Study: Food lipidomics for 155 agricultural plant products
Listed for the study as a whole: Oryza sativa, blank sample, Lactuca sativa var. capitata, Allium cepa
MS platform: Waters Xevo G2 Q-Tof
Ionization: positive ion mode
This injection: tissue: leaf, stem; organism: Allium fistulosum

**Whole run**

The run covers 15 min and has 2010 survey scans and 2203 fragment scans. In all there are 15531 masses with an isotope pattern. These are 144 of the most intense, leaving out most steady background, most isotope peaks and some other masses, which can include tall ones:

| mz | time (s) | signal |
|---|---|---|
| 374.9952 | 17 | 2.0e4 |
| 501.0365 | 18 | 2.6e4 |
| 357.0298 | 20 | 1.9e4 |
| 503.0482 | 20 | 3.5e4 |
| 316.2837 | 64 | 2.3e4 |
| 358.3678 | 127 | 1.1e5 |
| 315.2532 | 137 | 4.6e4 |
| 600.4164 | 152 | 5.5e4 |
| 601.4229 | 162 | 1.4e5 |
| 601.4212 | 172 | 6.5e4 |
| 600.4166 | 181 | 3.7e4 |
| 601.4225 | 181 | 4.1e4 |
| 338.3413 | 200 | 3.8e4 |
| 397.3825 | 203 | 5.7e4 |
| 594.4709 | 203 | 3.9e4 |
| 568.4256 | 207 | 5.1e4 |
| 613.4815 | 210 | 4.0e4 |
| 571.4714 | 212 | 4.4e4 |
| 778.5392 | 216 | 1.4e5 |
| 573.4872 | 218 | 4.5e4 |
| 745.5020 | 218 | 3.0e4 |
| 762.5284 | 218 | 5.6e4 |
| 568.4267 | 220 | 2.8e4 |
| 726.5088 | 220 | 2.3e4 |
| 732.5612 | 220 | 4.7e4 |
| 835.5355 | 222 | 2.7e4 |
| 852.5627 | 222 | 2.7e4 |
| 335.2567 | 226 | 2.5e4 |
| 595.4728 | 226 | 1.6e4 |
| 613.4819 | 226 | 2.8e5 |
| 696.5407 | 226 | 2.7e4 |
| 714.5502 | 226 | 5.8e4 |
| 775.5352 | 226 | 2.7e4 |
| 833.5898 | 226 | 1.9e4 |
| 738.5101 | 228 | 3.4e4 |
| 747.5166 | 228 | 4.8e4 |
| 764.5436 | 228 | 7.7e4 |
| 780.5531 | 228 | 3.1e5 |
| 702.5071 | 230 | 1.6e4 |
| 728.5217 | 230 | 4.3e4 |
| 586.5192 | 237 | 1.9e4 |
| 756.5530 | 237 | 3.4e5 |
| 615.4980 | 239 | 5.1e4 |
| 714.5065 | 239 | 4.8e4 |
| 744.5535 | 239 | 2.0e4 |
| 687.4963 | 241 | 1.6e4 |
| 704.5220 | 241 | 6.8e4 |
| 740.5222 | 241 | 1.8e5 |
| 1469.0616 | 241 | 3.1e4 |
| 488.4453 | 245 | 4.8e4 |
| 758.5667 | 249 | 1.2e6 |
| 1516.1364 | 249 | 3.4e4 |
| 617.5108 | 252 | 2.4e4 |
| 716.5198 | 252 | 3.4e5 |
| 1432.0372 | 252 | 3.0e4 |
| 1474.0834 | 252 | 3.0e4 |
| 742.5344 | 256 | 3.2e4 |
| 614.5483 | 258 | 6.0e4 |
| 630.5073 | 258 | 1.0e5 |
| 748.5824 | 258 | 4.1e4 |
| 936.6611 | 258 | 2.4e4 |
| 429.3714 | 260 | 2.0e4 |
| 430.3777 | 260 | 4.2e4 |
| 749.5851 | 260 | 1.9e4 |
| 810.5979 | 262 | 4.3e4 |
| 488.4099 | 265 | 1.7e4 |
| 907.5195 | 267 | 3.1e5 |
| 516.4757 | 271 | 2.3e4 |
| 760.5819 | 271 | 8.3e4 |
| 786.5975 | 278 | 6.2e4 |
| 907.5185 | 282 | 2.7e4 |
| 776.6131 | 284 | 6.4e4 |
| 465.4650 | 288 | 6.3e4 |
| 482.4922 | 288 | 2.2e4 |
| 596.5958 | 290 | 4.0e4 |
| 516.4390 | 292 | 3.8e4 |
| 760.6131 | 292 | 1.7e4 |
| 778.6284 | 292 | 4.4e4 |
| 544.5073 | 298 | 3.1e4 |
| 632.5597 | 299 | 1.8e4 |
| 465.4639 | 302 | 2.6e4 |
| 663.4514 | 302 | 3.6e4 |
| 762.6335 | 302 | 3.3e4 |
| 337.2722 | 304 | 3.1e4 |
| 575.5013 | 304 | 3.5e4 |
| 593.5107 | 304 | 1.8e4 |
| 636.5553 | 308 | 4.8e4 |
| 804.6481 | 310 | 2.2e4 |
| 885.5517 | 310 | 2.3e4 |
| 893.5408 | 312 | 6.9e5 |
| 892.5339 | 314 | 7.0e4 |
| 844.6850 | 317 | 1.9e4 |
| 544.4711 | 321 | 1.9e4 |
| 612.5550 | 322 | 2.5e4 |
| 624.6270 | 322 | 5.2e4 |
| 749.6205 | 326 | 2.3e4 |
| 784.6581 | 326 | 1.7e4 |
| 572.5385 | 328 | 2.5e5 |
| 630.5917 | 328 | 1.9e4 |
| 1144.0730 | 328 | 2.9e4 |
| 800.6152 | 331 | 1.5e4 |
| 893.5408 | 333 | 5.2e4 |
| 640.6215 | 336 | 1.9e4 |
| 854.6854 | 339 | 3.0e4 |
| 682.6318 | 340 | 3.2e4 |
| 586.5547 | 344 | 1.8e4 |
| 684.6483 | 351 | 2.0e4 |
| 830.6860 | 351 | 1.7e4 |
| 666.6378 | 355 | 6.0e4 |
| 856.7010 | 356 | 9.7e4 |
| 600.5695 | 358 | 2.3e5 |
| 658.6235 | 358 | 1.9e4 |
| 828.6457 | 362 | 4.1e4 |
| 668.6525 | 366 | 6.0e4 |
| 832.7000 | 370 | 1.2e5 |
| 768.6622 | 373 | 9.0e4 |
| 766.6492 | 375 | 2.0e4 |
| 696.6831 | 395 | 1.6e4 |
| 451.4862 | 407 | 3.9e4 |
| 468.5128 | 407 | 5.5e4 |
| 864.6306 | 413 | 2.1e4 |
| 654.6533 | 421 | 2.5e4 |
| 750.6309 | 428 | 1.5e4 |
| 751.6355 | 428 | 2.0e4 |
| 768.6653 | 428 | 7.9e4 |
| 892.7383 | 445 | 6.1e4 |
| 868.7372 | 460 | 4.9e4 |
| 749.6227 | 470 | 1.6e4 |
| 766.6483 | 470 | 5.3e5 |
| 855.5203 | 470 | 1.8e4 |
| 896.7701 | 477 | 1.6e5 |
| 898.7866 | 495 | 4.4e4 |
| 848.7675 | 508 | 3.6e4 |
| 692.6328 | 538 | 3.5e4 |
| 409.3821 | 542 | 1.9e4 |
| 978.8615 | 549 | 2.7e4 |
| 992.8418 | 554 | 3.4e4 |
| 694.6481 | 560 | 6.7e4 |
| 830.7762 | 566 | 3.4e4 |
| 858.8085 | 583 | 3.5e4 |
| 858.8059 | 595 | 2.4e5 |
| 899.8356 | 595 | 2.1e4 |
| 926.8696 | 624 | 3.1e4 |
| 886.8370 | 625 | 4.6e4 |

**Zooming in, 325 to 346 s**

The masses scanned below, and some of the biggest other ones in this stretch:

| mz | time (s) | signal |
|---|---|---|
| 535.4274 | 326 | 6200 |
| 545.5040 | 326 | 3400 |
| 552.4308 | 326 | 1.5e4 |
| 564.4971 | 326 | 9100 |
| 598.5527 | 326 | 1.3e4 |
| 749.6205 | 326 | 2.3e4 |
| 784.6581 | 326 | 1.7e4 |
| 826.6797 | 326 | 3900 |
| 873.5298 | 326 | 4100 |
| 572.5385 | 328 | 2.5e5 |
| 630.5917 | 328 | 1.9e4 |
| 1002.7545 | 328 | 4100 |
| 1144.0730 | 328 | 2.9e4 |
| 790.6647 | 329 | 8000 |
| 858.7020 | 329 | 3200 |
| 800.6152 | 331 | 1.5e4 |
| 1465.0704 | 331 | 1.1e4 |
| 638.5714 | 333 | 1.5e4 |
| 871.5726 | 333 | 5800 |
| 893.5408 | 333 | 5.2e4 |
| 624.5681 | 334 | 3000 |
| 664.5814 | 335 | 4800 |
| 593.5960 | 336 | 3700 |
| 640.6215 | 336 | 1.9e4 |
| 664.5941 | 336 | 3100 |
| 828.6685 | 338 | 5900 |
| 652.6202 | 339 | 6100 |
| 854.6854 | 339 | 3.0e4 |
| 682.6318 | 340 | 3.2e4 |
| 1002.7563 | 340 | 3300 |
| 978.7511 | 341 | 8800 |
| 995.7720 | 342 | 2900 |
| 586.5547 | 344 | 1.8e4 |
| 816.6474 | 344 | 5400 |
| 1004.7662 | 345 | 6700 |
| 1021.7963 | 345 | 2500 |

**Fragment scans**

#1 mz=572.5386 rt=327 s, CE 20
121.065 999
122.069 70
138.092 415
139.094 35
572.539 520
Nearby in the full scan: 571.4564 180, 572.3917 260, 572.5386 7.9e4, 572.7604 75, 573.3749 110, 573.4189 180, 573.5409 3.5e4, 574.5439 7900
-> Likely N-[2-(4-hydroxyphenyl)ethyl]triacontanamide, CCCCCCCCCCCCCCCCCCCCCCCCCCCCCC(=O)NCCc1ccc(O)cc1 or a close isomer (C38H69NO2, [M+H]+). Likely class: Phenols.
Assigned peaks:
  121.065: C8H9O+
  138.092: C8H12NO+
  572.539: precursor
Ranked candidates for C38H69NO2 [M+H]+:
  N-[2-(4-hydroxyphenyl)ethyl]triacontanamide, CCCCCCCCCCCCCCCCCCCCCCCCCCCCCC(=O)NCCc1ccc(O)cc1 (0.21)
  none of these (0.79)

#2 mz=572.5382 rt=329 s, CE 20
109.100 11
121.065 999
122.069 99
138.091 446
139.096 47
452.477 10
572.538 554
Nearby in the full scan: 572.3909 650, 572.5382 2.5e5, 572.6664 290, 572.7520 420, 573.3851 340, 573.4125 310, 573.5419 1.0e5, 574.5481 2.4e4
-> N-[2-(4-hydroxyphenyl)ethyl]triacontanamide, C38H69NO2, [M+H]+, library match (level 2). SMILES CCCCCCCCCCCCCCCCCCCCCCCCCCCCCC(=O)NCCc1ccc(O)cc1 Chain isomers are possible. Compound class: Benzenoids / Phenols.
Assigned peaks:
  109.100: C8H13+
  121.065: C8H9O+
  138.091: C8H12NO+
  572.538: precursor

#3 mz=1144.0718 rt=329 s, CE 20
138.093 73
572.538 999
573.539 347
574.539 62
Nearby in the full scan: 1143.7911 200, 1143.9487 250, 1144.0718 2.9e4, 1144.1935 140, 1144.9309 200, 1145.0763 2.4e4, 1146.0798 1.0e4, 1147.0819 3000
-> Elutes with scan 1, and together they fit one molecule, C38H69NO2, as [M+H]+ there and [2M+H]+ here. That would make the ion C76H139N2O4+.

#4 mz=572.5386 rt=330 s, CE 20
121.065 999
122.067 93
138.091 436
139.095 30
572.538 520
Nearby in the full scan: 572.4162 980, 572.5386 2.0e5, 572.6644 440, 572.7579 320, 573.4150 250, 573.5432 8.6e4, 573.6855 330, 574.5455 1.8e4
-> Likely N-[2-(4-hydroxyphenyl)ethyl]triacontanamide, CCCCCCCCCCCCCCCCCCCCCCCCCCCCCC(=O)NCCc1ccc(O)cc1 or a close isomer (C38H69NO2, [M+H]+).
Assigned peaks:
  121.065: C8H9O+
  138.091: C8H12NO+
  572.538: precursor
Ranked candidates for C38H69NO2 [M+H]+:
  N-[2-(4-hydroxyphenyl)ethyl]triacontanamide, CCCCCCCCCCCCCCCCCCCCCCCCCCCCCC(=O)NCCc1ccc(O)cc1 (0.21)
  none of these (0.79)

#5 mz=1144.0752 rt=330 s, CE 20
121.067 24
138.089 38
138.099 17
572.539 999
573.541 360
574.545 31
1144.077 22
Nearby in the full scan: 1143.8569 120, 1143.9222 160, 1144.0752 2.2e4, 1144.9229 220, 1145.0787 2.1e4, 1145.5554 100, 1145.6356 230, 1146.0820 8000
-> Appears at about the same time as scan 1, and the two masses fit one molecule, C38H69NO2, as [M+H]+ there and [2M+H]+ here. So this ion is probably C76H139N2O4+.

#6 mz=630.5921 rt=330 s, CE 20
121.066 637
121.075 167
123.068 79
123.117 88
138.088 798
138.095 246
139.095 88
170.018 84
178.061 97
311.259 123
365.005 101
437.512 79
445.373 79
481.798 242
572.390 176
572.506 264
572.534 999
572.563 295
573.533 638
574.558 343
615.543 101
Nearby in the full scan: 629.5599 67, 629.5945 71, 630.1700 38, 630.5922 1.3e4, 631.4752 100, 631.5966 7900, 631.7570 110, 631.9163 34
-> Likely inorganic or metal-containing ion. A better scan would help confirm this.

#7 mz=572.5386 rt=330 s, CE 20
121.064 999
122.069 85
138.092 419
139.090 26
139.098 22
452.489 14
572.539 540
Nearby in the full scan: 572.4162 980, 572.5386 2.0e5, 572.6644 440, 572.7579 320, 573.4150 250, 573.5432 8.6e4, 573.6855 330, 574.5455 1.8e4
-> Likely N-[2-(4-hydroxyphenyl)ethyl]triacontanamide, CCCCCCCCCCCCCCCCCCCCCCCCCCCCCC(=O)NCCc1ccc(O)cc1 or a close isomer (C38H69NO2, [M+H]+). Likely class: Phenols.
Assigned peaks:
  121.064: C8H9O+
  138.092: C8H12NO+
  572.539: precursor
Ranked candidates for C38H69NO2 [M+H]+:
  N-[2-(4-hydroxyphenyl)ethyl]triacontanamide, CCCCCCCCCCCCCCCCCCCCCCCCCCCCCC(=O)NCCc1ccc(O)cc1 (0.21)
  none of these (0.79)

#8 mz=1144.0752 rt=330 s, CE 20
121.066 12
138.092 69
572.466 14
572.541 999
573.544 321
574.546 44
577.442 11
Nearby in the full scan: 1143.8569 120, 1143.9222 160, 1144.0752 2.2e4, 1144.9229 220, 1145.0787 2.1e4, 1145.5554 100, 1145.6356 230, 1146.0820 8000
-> Comes out with scan 1, and the two masses fit one molecule, C38H69NO2, as [M+H]+ there and [2M+H]+ here. The ion is then C76H139N2O4+.

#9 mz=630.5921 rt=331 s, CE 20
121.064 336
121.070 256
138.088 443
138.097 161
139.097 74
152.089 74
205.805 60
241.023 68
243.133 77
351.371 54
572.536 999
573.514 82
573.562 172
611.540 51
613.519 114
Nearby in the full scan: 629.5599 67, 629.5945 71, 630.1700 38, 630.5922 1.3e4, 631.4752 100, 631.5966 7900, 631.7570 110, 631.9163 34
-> Likely inorganic or metal-containing ion. A better scan would help confirm this.

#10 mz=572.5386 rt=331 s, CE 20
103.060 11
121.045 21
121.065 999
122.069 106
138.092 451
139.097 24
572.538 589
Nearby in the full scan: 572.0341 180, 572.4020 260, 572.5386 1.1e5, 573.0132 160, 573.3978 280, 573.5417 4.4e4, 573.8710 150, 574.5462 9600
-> Likely N-[2-(4-hydroxyphenyl)ethyl]triacontanamide, CCCCCCCCCCCCCCCCCCCCCCCCCCCCCC(=O)NCCc1ccc(O)cc1 or a close isomer (C38H69NO2, [M+H]+). Likely class: Phenols.
Assigned peaks:
  121.065: C8H9O+
  138.092: C8H12NO+
  572.538: precursor
Ranked candidates for C38H69NO2 [M+H]+:
  N-[2-(4-hydroxyphenyl)ethyl]triacontanamide, CCCCCCCCCCCCCCCCCCCCCCCCCCCCCC(=O)NCCc1ccc(O)cc1 (0.21)
  none of these (0.79)

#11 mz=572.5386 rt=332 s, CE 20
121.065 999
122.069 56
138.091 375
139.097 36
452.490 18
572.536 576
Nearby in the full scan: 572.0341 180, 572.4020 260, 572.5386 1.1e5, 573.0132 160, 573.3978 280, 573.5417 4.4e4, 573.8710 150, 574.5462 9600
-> Likely N-[2-(4-hydroxyphenyl)ethyl]triacontanamide, CCCCCCCCCCCCCCCCCCCCCCCCCCCCCC(=O)NCCc1ccc(O)cc1 or a close isomer (C38H69NO2, [M+H]+). Likely class: Phenols.
Assigned peaks:
  121.065: C8H9O+
  138.091: C8H12NO+
  572.536: precursor
Ranked candidates for C38H69NO2 [M+H]+:
  N-[2-(4-hydroxyphenyl)ethyl]triacontanamide, CCCCCCCCCCCCCCCCCCCCCCCCCCCCCC(=O)NCCc1ccc(O)cc1 (0.21)
  none of these (0.79)

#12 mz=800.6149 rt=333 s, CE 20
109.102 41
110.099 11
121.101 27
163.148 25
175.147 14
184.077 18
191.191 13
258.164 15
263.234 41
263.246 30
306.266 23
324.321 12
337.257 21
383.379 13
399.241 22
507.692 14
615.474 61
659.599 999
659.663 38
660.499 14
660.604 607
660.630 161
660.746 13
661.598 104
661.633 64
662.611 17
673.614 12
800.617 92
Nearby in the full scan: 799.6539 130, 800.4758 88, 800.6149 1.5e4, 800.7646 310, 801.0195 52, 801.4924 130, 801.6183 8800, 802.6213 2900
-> Fragments are those of a phosphatidylethanolamine. Mass fits PE 40:2, C45H86NO8P, as [M+H]+.
Assigned peaks:
  109.102: C8H13+
  615.474: C35H68O6P+
  659.599: C43H79O4+
  660.604: C39H83NO4P+
  660.630: C43H82NO3+
  800.617: precursor

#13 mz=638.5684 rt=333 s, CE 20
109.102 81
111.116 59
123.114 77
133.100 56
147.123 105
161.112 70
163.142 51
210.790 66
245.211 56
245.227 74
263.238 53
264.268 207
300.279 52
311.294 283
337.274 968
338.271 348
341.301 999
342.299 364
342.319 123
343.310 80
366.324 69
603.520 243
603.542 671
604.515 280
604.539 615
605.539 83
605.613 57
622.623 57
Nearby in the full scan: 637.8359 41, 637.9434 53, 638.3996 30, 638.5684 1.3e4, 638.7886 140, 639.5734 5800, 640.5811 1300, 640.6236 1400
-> Ion formula C39H76NO5+; adduct and structure open. Likely class: Glycerolipids.
Assigned peaks:
  109.102: C8H13+
  111.116: C8H15+
  133.100: C10H13+
  245.211: C14H29O3+
  245.227: C18H29+
  263.238: C18H31O+
  264.268: C18H34N+
  311.294: C20H39O2+
  337.274: C21H37O3+
  338.271: C20H36NO3+
  342.299: C20H40NO3+

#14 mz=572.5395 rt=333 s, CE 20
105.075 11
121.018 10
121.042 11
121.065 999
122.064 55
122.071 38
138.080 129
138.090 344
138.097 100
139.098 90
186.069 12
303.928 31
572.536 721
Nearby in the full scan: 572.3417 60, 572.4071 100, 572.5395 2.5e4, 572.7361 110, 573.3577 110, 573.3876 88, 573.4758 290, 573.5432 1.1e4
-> Tentative composition C38H70NO2+. A better scan would help confirm this.
Assigned peaks:
  121.065: C8H9O+
  572.536: precursor

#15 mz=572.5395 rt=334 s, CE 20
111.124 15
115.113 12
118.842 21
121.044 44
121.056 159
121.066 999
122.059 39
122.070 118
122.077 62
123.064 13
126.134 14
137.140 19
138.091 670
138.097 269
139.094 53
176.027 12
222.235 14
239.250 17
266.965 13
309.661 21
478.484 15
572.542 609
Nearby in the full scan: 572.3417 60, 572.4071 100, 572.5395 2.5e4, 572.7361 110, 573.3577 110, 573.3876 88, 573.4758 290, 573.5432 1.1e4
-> Tentative composition C38H70NO2+.

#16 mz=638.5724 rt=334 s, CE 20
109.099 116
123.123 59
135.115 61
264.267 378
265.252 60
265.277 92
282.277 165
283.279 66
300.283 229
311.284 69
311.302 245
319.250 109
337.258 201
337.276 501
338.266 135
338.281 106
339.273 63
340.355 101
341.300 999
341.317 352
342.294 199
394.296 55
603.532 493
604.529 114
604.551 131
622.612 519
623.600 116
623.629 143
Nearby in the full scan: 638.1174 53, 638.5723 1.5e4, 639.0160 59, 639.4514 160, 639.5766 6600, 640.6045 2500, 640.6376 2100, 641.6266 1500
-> Ion formula C39H76NO5+; adduct and structure open.

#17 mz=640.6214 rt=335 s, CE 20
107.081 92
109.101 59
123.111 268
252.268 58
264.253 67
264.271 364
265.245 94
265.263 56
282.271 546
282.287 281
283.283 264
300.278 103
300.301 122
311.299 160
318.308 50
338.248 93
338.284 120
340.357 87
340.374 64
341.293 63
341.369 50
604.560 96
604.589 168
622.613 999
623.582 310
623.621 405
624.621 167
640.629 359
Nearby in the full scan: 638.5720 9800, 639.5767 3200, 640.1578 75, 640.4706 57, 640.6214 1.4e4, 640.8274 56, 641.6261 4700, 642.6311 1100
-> Ion C40H82NO4+, likely [M+H]+ of C40H81NO4; structure open.

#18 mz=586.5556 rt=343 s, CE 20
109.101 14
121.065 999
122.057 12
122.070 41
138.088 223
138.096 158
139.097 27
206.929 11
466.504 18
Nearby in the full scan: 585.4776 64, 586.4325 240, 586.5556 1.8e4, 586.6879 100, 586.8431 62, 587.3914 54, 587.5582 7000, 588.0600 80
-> Ranked ion formulas (unconfirmed): C39H72NO2+, score 0.53.

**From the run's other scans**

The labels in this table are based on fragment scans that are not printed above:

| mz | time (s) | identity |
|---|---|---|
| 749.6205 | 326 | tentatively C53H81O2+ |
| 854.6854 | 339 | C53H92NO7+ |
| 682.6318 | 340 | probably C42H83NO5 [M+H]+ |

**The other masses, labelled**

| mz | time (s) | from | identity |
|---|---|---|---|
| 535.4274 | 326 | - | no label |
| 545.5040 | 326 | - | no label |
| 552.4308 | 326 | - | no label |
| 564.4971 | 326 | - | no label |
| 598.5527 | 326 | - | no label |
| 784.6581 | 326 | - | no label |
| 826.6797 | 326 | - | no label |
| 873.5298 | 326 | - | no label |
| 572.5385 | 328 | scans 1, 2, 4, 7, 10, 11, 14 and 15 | likely N-[2-(4-hydroxyphenyl)ethyl]triacontanamide or an isomer, C38H69NO2 [M+H]+ |
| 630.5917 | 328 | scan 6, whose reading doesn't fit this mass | no label |
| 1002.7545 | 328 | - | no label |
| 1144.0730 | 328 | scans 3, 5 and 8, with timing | probably [2M+H]+ of the molecule that gives 572.5385 (likely N-[2-(4-hydroxyphenyl)ethyl]triacontanamide or an isomer) |
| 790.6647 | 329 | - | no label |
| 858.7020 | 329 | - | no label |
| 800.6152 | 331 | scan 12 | PE 40:2, C45H86NO8P [M+H]+ |
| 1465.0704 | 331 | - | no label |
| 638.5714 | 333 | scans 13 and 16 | C39H76NO5+ |
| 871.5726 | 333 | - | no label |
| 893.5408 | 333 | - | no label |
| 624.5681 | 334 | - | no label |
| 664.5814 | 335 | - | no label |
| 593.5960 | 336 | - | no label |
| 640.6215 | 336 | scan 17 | probably C40H81NO4 [M+H]+ |
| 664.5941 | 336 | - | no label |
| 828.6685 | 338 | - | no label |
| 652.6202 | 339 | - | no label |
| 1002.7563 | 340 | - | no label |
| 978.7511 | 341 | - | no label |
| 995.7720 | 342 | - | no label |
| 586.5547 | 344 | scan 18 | no label |
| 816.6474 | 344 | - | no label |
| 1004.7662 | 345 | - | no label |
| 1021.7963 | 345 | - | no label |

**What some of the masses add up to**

- At 328 s, 2 masses probably come from one molecule, likely N-[2-(4-hydroxyphenyl)ethyl]triacontanamide or an isomer (C38H69NO2): 572.5385 [M+H]+ and 1144.0730 [2M+H]+.